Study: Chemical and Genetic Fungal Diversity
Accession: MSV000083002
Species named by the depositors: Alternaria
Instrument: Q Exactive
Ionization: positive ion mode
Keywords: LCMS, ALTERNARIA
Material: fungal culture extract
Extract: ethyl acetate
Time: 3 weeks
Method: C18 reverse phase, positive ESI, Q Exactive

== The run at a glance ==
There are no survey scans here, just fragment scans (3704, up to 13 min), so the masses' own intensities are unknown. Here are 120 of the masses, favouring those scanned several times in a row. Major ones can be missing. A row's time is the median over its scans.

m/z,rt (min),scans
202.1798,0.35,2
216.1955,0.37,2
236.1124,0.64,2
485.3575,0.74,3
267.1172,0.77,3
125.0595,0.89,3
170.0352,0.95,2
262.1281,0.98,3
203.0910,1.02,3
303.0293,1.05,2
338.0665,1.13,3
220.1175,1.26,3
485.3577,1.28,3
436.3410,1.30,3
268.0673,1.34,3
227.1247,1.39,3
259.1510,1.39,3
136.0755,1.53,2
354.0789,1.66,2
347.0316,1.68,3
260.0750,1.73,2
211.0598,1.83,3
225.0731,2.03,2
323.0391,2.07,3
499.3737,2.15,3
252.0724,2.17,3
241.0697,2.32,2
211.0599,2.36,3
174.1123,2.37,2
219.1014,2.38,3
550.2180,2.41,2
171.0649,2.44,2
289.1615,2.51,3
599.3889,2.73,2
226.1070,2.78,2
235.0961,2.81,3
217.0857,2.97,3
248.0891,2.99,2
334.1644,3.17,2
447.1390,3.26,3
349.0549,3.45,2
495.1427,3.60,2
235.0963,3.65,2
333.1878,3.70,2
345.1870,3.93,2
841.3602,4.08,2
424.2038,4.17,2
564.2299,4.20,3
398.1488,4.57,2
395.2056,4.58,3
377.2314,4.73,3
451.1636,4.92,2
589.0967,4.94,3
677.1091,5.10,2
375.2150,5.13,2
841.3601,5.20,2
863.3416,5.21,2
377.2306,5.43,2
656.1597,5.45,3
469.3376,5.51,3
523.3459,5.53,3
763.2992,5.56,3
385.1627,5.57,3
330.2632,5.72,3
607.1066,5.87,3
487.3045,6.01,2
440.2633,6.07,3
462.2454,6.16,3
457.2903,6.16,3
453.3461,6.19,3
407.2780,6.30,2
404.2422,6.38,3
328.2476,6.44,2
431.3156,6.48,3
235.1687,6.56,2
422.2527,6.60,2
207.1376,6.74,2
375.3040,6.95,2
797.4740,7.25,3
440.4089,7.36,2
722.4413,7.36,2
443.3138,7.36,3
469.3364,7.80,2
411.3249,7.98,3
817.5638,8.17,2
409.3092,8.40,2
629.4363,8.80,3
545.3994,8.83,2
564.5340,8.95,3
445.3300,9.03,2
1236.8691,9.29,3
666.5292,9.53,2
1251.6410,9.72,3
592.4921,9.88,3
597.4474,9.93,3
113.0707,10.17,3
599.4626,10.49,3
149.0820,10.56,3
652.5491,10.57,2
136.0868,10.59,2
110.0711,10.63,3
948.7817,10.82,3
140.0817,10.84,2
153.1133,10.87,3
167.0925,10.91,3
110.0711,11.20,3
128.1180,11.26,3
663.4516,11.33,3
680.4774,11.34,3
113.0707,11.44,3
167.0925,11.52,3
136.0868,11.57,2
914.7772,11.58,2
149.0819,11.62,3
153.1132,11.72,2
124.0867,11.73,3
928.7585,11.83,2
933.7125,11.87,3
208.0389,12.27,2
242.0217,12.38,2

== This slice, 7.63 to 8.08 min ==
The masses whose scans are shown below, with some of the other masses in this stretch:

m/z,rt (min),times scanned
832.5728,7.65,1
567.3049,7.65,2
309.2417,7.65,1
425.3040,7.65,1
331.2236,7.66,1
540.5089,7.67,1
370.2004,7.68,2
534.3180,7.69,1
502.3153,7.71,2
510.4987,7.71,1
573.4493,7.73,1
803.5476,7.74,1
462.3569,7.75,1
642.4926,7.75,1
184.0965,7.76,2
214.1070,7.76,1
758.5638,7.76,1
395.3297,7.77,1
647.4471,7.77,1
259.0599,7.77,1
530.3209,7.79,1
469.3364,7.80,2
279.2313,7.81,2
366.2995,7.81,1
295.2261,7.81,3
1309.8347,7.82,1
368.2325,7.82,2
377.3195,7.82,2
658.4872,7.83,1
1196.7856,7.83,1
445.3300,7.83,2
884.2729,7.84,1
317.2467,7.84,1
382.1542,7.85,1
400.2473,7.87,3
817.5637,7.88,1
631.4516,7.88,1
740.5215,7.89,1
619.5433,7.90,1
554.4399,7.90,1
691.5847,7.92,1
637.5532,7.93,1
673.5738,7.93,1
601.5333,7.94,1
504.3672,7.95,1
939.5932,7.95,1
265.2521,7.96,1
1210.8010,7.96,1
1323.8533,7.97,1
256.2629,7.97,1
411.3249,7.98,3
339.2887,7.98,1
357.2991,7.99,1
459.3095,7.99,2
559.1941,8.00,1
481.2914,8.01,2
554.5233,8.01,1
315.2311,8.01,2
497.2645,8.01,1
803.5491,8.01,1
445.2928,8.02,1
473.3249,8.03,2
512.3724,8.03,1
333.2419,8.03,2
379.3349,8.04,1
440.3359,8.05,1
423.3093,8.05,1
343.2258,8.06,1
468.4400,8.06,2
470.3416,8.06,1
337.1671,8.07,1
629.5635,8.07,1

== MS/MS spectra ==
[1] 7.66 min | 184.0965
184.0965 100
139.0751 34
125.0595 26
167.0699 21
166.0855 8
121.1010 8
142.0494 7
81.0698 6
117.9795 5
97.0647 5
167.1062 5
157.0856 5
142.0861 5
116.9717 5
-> Composition C9H14NO3+; not identified further. Estimated probability 0.99.
Peak assignments:
184.0965 = precursor
167.0699 = C9H11O3+
166.0855 = C9H12NO2+
157.0856 = C8H13O3+
142.0861 = C7H12NO2+
142.0494 = C6H8NO3+
139.0751 = C8H11O2+
125.0595 = C7H9O2+
97.0647 = C6H9O+
81.0698 = C6H9+

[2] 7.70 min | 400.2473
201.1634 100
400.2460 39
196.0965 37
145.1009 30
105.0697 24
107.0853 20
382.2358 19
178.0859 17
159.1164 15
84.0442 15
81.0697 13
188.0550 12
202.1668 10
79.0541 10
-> C24H33NO4, [M+H]+: Altersetin or an isomer (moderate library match). CC=CC=CC1C=CC2CC(C)CCC2C1(C)C(O)=C1C(=O)C(C(C)O)N=C1O The isomer CC=CC=CC1C=CC2CC(C)CCC2C1(C)C(=O)c1c(O)[nH]c(C(C)O)c1O fits about as well. (Organoheterocyclic compounds > Pyrrolines).
Peak assignments:
400.2460 = precursor
382.2358 = C24H32NO3+
201.1634 = C15H21+
196.0965 = C10H14NO3+
178.0859 = C10H12NO2+
159.1164 = C12H15+
145.1009 = C11H13+
107.0853 = C8H11+
105.0697 = C8H9+
84.0442 = C4H6NO+
81.0697 = C6H9+
79.0541 = C6H7+

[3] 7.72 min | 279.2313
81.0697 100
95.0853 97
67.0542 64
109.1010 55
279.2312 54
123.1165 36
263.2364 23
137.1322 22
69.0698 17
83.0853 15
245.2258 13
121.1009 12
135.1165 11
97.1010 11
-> Composition C18H31O2+; not identified further. Estimated probability 1.00. Class: Fatty Acyls.
Peak assignments:
279.2312 = precursor
137.1322 = C10H17+
135.1165 = C10H15+
123.1165 = C9H15+
121.1009 = C9H13+
109.1010 = C8H13+
97.1010 = C7H13+
95.0853 = C7H11+
83.0853 = C6H11+
81.0697 = C6H9+
69.0698 = C5H9+
67.0542 = C5H7+

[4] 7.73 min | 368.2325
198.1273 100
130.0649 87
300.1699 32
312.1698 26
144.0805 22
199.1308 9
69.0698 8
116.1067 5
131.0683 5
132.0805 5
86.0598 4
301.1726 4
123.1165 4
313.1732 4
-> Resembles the [M+H]+ spectrum of Tryprostatin B (CC(C)=CCc1[nH]c2ccccc2c1CC1NC(=O)C2CCCN2C1=O, m/z 352.2020); the precursor differs by +CH4. (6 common, 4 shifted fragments) Likely C22H29N3O2, observed as [M+H]+. The formula is firmer than the structure.
Peak assignments:
312.1698 = C18H22N3O2+
300.1699 = C17H22N3O2+
198.1273 = C14H16N+
130.0649 = C9H8N+
69.0698 = C5H9+

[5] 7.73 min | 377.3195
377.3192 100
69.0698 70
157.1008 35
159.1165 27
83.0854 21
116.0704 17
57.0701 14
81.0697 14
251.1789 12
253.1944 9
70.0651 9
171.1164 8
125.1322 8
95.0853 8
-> The ion is best explained as C28H41+.
Peak assignments:
377.3192 = precursor
253.1944 = C19H25+
251.1789 = C19H23+
171.1164 = C13H15+
159.1165 = C12H15+
157.1008 = C12H13+
125.1322 = C9H17+
95.0853 = C7H11+
83.0854 = C6H11+
81.0697 = C6H9+
69.0698 = C5H9+
57.0701 = C4H9+

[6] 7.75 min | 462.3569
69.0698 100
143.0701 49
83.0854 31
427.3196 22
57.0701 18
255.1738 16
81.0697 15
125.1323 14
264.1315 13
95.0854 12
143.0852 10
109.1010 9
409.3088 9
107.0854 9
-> Composition C28H48NO4+; not identified further. Estimated probability 1.00.
Peak assignments:
427.3196 = C28H43O3+
409.3088 = C28H41O2+
143.0852 = C11H11+
143.0701 = C7H11O3+
125.1323 = C9H17+
109.1010 = C8H13+
107.0854 = C8H11+
95.0854 = C7H11+
83.0854 = C6H11+
81.0697 = C6H9+
69.0698 = C5H9+
57.0701 = C4H9+

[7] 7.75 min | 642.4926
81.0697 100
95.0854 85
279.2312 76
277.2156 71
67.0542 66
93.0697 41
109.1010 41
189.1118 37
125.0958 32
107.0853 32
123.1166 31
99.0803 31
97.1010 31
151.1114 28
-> Best ion formula, uncertain: C36H68NO8+. Another ion of the same compound would help confirm this. Estimated probability 0.74.
Peak assignments:
279.2312 = C18H31O2+
277.2156 = C18H29O2+
189.1118 = C9H17O4+
151.1114 = C10H15O+
125.0958 = C8H13O+
123.1166 = C9H15+
109.1010 = C8H13+
107.0853 = C8H11+
99.0803 = C6H11O+
97.1010 = C7H13+
95.0854 = C7H11+
93.0697 = C7H9+
81.0697 = C6H9+
67.0542 = C5H7+

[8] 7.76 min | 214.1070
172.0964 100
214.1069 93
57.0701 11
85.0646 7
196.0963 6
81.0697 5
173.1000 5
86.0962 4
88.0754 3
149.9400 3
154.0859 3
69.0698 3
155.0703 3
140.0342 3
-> Composition C10H16NO4+; not identified further. Estimated probability 1.00.
Peak assignments:
214.1069 = precursor
196.0963 = C10H14NO3+
172.0964 = C8H14NO3+
86.0962 = C5H12N+
85.0646 = C5H9O+
81.0697 = C6H9+
57.0701 = C4H9+

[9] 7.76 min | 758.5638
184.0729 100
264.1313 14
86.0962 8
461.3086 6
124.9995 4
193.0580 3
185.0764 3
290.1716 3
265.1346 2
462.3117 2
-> [M+H]+ of PC 34:2, C42H80NO8P. Estimated probability 0.96.
Peak assignments:
184.0729 = C5H15NO4P+
86.0962 = C5H12N+

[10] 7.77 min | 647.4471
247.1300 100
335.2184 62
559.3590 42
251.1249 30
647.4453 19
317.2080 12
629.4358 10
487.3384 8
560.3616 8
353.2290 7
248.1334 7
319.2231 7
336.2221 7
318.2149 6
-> Best ion formula, uncertain: C36H64NaO8+. Estimated probability 0.51.
Peak assignments:
647.4453 = precursor
629.4358 = C36H62NaO7+
559.3590 = C31H52NaO7+
487.3384 = C28H48NaO5+
353.2290 = C18H34NaO5+
335.2184 = C18H32NaO4+
319.2231 = C18H32NaO3+
317.2080 = C18H30NaO3+
251.1249 = C12H20NaO4+
247.1300 = C13H20NaO3+

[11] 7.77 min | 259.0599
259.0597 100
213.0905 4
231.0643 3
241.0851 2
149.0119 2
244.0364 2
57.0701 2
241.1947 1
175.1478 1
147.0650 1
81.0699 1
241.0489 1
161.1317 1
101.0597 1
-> Composition C14H11O5+; not identified further. This scan alone may not settle the call.

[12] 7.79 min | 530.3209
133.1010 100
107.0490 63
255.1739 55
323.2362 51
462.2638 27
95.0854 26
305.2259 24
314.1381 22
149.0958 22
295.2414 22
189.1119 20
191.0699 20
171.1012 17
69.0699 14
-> Tentative formulas, best first: C29H44N3O6+, score 0.89. If right, neutral C29H43N3O6, [M+H]+. If C29H44N3O6+: fragment formulas: 323.2362 C23H31O+, 314.1381 C18H20NO4+, 305.2259 C23H29+, 295.2414 C22H31+, 255.1739 C18H23O+, 191.0699 C11H11O3+, 189.1119 C9H17O4+, 171.1012 C9H15O3+, 149.0958 C10H13O+, 133.1010 C10H13+, 107.0490 C7H7O+, 95.0854 C7H11+, 69.0699 C5H9+. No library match.

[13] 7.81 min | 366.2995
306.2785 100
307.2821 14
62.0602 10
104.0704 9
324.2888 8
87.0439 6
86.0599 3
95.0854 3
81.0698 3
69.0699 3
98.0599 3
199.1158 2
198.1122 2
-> Likely formula C22H39NO3 ([M+H]+, ion C22H40NO3+). Estimated probability 0.84. Class: Fatty Acyls.
Possible structures for C22H39NO3 [M+H]+ (probability):
CCCCCC=CCC=CCCCCCCCC(=O)NCCOC(C)=O (in silico) (22%)
not listed (78%)
Peak assignments:
324.2888 = C20H38NO2+
306.2785 = C20H36NO+
104.0704 = C4H10NO2+
87.0439 = C4H7O2+
62.0602 = C2H8NO+

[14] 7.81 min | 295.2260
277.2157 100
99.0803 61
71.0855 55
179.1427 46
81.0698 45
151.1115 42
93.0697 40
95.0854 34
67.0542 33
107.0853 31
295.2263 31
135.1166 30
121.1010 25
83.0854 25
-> Composition C18H31O3+; not identified further. Estimated probability 1.00. Class: Fatty Acyls.
Peak assignments:
295.2263 = precursor
277.2157 = C18H29O2+
179.1427 = C12H19O+
151.1115 = C10H15O+
135.1166 = C10H15+
121.1010 = C9H13+
107.0853 = C8H11+
99.0803 = C6H11O+
95.0854 = C7H11+
93.0697 = C7H9+
83.0854 = C6H11+
81.0698 = C6H9+
71.0855 = C5H11+
67.0542 = C5H7+

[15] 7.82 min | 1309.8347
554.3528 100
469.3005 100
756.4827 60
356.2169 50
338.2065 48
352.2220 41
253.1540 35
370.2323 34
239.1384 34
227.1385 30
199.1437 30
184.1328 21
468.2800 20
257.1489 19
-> No confident formula. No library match.

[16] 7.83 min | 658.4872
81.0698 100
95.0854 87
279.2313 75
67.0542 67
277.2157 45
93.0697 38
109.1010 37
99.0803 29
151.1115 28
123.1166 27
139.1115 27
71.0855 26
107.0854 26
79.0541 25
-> Best ion formula, uncertain: C36H68NO9+. Another ion of the same compound would help confirm this. Estimated probability 0.87.
Peak assignments:
279.2313 = C18H31O2+
277.2157 = C18H29O2+
151.1115 = C10H15O+
139.1115 = C9H15O+
123.1166 = C9H15+
109.1010 = C8H13+
107.0854 = C8H11+
99.0803 = C6H11O+
95.0854 = C7H11+
93.0697 = C7H9+
81.0698 = C6H9+
79.0541 = C6H7+
71.0855 = C5H11+
67.0542 = C5H7+

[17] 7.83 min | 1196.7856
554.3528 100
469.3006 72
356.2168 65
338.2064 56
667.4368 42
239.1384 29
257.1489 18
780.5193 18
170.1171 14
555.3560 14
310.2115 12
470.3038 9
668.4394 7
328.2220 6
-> Low-mass fragments fit 170.1171 C9H16NO2+. No confident formula. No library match.

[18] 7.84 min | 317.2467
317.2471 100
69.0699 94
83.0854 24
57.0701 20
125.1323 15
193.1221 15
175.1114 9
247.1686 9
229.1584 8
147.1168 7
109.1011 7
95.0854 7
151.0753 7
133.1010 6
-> Likely formula C21H32O2 ([M+H]+, ion C21H33O2+). Estimated probability 0.86.
Possible structures for C21H32O2 [M+H]+ (probability):
CC(C)C(C)C=CC(C)C1CCC2C3=CC(=O)OC3CCC21C (in silico) (13%)
not listed (87%)
Peak assignments:
317.2471 = precursor
247.1686 = C16H23O2+
229.1584 = C16H21O+
193.1221 = C12H17O2+
175.1114 = C12H15O+
151.0753 = C9H11O2+
147.1168 = C11H15+
133.1010 = C10H13+
125.1323 = C9H17+
109.1011 = C8H13+
95.0854 = C7H11+
83.0854 = C6H11+
69.0699 = C5H9+
57.0701 = C4H9+

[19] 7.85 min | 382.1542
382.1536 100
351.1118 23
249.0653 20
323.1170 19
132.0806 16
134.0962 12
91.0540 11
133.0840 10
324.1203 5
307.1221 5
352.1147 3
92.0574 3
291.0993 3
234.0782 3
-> [M+H]+ of C24H19N3O2, probably Benzomalvin-A, CN1C(=O)c2ccccc2-n2c(nc3ccccc3c2=O)C1Cc1ccccc1. Estimated probability 0.86. Class: Pyrimidodiazepines.
Possible structures for C24H19N3O2 [M+H]+ (probability):
Benzomalvin-A, CN1C(=O)c2ccccc2-n2c(nc3ccccc3c2=O)C1Cc1ccccc1 (86%)
not listed (14%)
Peak assignments:
382.1536 = precursor
351.1118 = C23H15N2O2+
323.1170 = C22H15N2O+
307.1221 = C22H15N2+
291.0993 = C17H13N3O2+•
249.0653 = C15H9N2O2+
234.0782 = C15H10N2O+•
134.0962 = C9H12N+
132.0806 = C9H10N+
91.0540 = C7H7+ benzyl/tropylium

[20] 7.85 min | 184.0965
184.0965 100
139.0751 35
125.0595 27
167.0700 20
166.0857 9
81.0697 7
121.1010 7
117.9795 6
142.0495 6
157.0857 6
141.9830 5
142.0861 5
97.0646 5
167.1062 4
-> Composition C9H14NO3+; not identified further. Estimated probability 0.99.
Peak assignments:
184.0965 = precursor
167.0700 = C9H11O3+
166.0857 = C9H12NO2+
157.0857 = C8H13O3+
142.0861 = C7H12NO2+
142.0495 = C6H8NO3+
139.0751 = C8H11O2+
125.0595 = C7H9O2+
97.0646 = C6H9O+
81.0697 = C6H9+

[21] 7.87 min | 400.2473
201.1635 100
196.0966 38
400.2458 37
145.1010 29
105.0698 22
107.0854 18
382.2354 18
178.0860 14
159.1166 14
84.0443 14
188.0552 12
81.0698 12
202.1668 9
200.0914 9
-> C24H33NO4, [M+H]+: Altersetin or an isomer (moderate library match). CC=CC=CC1C=CC2CC(C)CCC2C1(C)C(O)=C1C(=O)C(C(C)O)N=C1O The spectrum does not separate it from CC=CC=CC1C=CC2CC(C)CCC2C1(C)C(=O)c1c(O)[nH]c(C(C)O)c1O. Compound class: Pyrrolines.
Peak assignments:
400.2458 = precursor
201.1635 = C15H21+
196.0966 = C10H14NO3+
178.0860 = C10H12NO2+
159.1166 = C12H15+
145.1010 = C11H13+
107.0854 = C8H11+
105.0698 = C8H9+
84.0443 = C4H6NO+
81.0698 = C6H9+

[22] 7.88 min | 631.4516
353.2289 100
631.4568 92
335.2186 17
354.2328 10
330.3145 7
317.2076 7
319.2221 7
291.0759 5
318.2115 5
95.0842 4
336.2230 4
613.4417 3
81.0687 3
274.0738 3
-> Best ion formula, uncertain: C36H64NaO7+. This scan alone may not settle the call. Estimated probability 0.71.
Peak assignments:
631.4568 = precursor
353.2289 = C18H34NaO5+
335.2186 = C18H32NaO4+
317.2076 = C18H30NaO3+

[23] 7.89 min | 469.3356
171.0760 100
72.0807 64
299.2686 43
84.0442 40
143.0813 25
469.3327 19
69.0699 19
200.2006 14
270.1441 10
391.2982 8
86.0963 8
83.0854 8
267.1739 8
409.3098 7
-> Best ion formula, uncertain: C24H45N4O5+. Estimated probability 0.73.
Possible structures for C24H44N4O5 [M+H]+ (probability):
CCCCCCCCCCCC(=O)NC(=O)C(NC(=O)C(CCC(N)=O)NC(C)=O)C(C)C (in silico) (12%)
not listed (88%)
Peak assignments:
469.3327 = precursor
299.2686 = C17H35N2O2+
270.1441 = C12H20N3O4+
200.2006 = C12H26NO+
171.0760 = C7H11N2O3+
143.0813 = C6H11N2O2+
86.0963 = C5H12N+
84.0442 = C4H6NO+
83.0854 = C6H11+
72.0807 = C4H10N+
69.0699 = C5H9+

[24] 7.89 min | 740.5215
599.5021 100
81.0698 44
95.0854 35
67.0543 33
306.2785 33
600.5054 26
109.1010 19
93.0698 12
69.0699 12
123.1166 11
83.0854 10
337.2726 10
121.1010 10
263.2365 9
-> Level 3: PE 36:4 | C41H74NO8P | [M+H]+.
Peak assignments:
599.5021 = C39H67O4+
337.2726 = C21H37O3+
306.2785 = C20H36NO+
263.2365 = C18H31O+
123.1166 = C9H15+
121.1010 = C9H13+
109.1010 = C8H13+
95.0854 = C7H11+
93.0698 = C7H9+
83.0854 = C6H11+
81.0698 = C6H9+
69.0699 = C5H9+
67.0543 = C5H7+

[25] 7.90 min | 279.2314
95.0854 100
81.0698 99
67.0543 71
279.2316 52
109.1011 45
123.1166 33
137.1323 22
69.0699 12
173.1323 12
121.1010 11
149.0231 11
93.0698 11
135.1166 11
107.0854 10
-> Composition C18H31O2+; not identified further. Estimated probability 1.00. Class: Fatty Acyls.
Peak assignments:
279.2316 = precursor
137.1323 = C10H17+
135.1166 = C10H15+
123.1166 = C9H15+
121.1010 = C9H13+
109.1011 = C8H13+
107.0854 = C8H11+
95.0854 = C7H11+
93.0698 = C7H9+
81.0698 = C6H9+
69.0699 = C5H9+
67.0543 = C5H7+

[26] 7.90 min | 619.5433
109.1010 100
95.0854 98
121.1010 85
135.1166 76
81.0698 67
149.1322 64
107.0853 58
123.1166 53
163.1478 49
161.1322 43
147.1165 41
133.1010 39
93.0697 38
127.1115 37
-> The ion is best explained as C43H71O2+.
Peak assignments:
163.1478 = C12H19+
161.1322 = C12H17+
149.1322 = C11H17+
147.1165 = C11H15+
135.1166 = C10H15+
133.1010 = C10H13+
127.1115 = C8H15O+
123.1166 = C9H15+
121.1010 = C9H13+
109.1010 = C8H13+
107.0853 = C8H11+
95.0854 = C7H11+
93.0697 = C7H9+
81.0698 = C6H9+

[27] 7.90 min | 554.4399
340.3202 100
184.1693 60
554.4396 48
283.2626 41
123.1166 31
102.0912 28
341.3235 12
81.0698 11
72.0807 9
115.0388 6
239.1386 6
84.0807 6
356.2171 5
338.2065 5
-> Composition C32H60NO6+; not identified further. Estimated probability 0.96. Class: Fatty Acyls.
Peak assignments:
554.4396 = precursor
340.3202 = C21H42NO2+
283.2626 = C18H35O2+
184.1693 = C11H22NO+
123.1166 = C9H15+
115.0388 = C5H7O3+
102.0912 = C5H12NO+
84.0807 = C5H10N+
81.0698 = C6H9+
72.0807 = C4H10N+

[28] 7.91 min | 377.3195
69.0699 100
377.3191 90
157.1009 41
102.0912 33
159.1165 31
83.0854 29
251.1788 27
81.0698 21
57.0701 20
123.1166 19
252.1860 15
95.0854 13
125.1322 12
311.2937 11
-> Likely formula C28H44O2 ([M+H-2H2O]+, ion C28H41+). Estimated probability 0.80. Class: Steroids and steroid derivatives.
Possible structures for C28H44O2 [M+H-2H2O]+ (probability):
5,6-Epoxyergosterol, CC(C)C(C)C=CC(C)C1CCC2C3=CC4OC45CC(O)CCC5(C)C3CCC21C (20%)
CC(C)C(C)C=CC(C)C1CCC2C3=CCC4(O)CC(O)CCC4(C)C3=CCC21C (in silico) (4%)
CC(C)C(C)C=CC(C)C1CCC2C3=CC(O)C4=CC(O)CCC4(C)C3CCC21C (in silico) (4%)
not listed (72%)
Peak assignments:
377.3191 = precursor
252.1860 = C19H24+•
251.1788 = C19H23+
159.1165 = C12H15+
157.1009 = C12H13+
125.1322 = C9H17+
123.1166 = C9H15+
95.0854 = C7H11+
83.0854 = C6H11+
81.0698 = C6H9+
69.0699 = C5H9+
57.0701 = C4H9+

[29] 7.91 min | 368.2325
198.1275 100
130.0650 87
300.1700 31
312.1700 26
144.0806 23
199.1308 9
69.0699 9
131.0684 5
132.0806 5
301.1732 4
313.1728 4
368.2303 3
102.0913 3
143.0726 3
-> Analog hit: Tryprostatin B | CC(C)=CCc1[nH]c2ccccc2c1CC1NC(=O)C2CCCN2C1=O | [M+H]+ | delta +16.0313 | +CH4. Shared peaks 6, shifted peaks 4. Ion C22H30N3O2+, neutral C22H29N3O2. Treat the relationship as a lead only.
Peak assignments:
368.2303 = precursor
312.1700 = C18H22N3O2+
300.1700 = C17H22N3O2+
198.1275 = C14H16N+
130.0650 = C9H8N+
69.0699 = C5H9+

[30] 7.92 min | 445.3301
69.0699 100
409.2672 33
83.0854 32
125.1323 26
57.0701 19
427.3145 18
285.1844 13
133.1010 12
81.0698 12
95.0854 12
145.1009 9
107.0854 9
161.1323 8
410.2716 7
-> Composition C28H45O4+; not identified further. Estimated probability 1.00.
Possible structures for C28H44O4 [M+H]+ (probability):
CC(C)C(C)C=CC(C)C1CCC2C1(C)CCC1C23OOC2(CC(O)CCC12C)C1OC13 (8%)
CC(C)C(C)C=CC(C)C1CCC2C1(C)CCC1C23OOC2(C=C3O)CC(O)CCC12C (3%)
not listed (89%)
Peak assignments:
285.1844 = C19H25O2+
161.1323 = C12H17+
145.1009 = C11H13+
133.1010 = C10H13+
125.1323 = C9H17+
107.0854 = C8H11+
95.0854 = C7H11+
83.0854 = C6H11+
81.0698 = C6H9+
69.0699 = C5H9+
57.0701 = C4H9+

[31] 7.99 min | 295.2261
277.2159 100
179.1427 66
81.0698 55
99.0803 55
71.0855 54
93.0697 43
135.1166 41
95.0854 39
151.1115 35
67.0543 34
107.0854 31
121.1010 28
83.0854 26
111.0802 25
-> Likely formula C18H30O3 ([M+H]+, ion C18H31O3+). Estimated probability 0.89.
Peak assignments:
277.2159 = C18H29O2+
179.1427 = C12H19O+
151.1115 = C10H15O+
135.1166 = C10H15+
121.1010 = C9H13+
111.0802 = C7H11O+
107.0854 = C8H11+
99.0803 = C6H11O+
95.0854 = C7H11+
93.0697 = C7H9+
83.0854 = C6H11+
81.0698 = C6H9+
71.0855 = C5H11+
67.0543 = C5H7+

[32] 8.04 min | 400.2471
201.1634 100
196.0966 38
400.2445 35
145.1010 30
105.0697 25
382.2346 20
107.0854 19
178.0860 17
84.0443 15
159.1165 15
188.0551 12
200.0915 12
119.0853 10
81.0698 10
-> Level 3: C24H33NO4 | [M+H]+ | Altersetin or isomer | CC=CC=CC1C=CC2CC(C)CCC2C1(C)C(O)=C1C(=O)C(C(C)O)N=C1O The isomer CC=CC=CC1C=CC2CC(C)CCC2C1(C)C(=O)c1c(O)[nH]c(C(C)O)c1O fits about as well. Compound class: Pyrrolines.
Peak assignments:
400.2445 = precursor
201.1634 = C15H21+
196.0966 = C10H14NO3+
178.0860 = C10H12NO2+
159.1165 = C12H15+
145.1010 = C11H13+
119.0853 = C9H11+
107.0854 = C8H11+
105.0697 = C8H9+
84.0443 = C4H6NO+
81.0698 = C6H9+

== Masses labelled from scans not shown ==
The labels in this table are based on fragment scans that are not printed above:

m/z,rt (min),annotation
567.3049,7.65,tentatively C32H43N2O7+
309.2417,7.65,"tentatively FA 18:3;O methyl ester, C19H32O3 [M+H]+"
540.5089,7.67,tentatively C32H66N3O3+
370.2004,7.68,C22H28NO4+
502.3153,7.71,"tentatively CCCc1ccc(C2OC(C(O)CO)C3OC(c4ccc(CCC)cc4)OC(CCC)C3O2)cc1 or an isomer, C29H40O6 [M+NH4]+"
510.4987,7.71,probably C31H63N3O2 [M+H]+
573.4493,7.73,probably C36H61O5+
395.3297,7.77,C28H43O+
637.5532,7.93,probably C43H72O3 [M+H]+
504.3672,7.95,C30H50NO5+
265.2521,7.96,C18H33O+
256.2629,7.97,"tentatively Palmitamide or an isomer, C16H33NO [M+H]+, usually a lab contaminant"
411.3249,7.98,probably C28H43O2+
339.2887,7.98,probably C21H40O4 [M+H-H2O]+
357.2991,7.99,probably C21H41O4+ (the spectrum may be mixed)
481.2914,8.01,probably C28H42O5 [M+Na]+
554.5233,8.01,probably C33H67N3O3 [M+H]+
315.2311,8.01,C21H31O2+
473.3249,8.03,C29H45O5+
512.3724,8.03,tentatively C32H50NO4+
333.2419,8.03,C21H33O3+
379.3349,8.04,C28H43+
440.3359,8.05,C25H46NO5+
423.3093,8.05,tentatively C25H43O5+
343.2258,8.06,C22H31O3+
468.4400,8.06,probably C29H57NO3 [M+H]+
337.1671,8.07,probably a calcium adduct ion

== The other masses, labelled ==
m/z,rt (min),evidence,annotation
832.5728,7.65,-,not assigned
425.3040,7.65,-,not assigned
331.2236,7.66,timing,probably [M+Na]+ of the molecule that gives 309.2417 (tentatively FA 18:3;O methyl ester)
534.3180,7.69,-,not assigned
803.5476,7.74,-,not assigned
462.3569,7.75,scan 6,C28H48NO4+
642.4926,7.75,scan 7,tentatively C36H68NO8+
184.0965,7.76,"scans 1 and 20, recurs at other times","C9H14NO3+ (perhaps background, or a peak's tail)"
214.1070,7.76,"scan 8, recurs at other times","C10H16NO4+ (perhaps background, or a peak's tail)"
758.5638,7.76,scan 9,"PC 34:2, C42H80NO8P [M+H]+"
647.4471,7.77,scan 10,tentatively C36H64NaO8+
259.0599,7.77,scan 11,probably C14H11O5+
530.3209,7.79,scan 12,not assigned
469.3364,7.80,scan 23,tentatively C24H45N4O5+
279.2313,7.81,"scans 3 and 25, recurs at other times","C18H31O2+ (perhaps background, or a peak's tail)"
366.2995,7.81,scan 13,probably C22H39NO3 [M+H]+
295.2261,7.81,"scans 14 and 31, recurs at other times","probably C18H30O3 [M+H]+ (perhaps background, or a peak's tail)"
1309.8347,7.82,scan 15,not assigned
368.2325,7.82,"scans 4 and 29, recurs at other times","probably C22H29N3O2 [M+H]+ (perhaps background, or a peak's tail)"
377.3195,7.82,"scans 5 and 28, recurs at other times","probably C28H44O2 [M+H-2H2O]+ (perhaps background, or a peak's tail)"
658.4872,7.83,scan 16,tentatively C36H68NO9+
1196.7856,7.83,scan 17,not assigned
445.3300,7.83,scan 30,C28H45O4+
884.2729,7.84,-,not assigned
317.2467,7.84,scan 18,probably C21H32O2 [M+H]+
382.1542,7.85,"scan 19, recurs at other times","likely Benzomalvin-A, C24H19N3O2 [M+H]+ (perhaps background, or a peak's tail)"
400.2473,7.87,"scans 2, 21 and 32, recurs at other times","tentatively Altersetin or an isomer, C24H33NO4 [M+H]+ (perhaps background, or a peak's tail)"
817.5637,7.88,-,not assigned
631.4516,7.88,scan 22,tentatively C36H64NaO7+
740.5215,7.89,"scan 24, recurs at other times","PE 36:4, C41H74NO8P [M+H]+ (perhaps background, or a peak's tail)"
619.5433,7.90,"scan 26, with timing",probably [M+H-H2O]+ of the molecule that gives 637.5532 (C43H72O3)
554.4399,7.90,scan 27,C32H60NO6+
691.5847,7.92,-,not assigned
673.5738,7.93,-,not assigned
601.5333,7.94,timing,probably [M+H-2H2O]+ of the molecule that gives 637.5532 (C43H72O3)
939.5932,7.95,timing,probably [2M+Na]+ of the molecule that gives 481.2914 (C28H42O5)
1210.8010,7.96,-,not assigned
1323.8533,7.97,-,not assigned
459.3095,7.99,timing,probably [M+H]+ of the molecule that gives 481.2914 (C28H42O5)
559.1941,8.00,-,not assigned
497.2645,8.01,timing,probably [M+K]+ of the molecule that gives 481.2914 (C28H42O5)
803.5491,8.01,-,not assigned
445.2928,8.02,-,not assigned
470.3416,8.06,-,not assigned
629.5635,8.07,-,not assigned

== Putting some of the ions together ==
- At 7.65 min, 2 masses probably come from one molecule, tentatively FA 18:3;O methyl ester (C19H32O3): 309.2417 [M+H]+ and 331.2236 [M+Na]+.
- At 7.93 min, 3 masses probably come from one molecule, C43H72O3: 637.5532 [M+H]+, 619.5433 [M+H-H2O]+ and 601.5333 [M+H-2H2O]+.
- At 8.01 min, 4 masses probably come from one molecule, C28H42O5: 481.2914 [M+Na]+, 459.3095 [M+H]+, 497.2645 [M+K]+ and 939.5932 [2M+Na]+.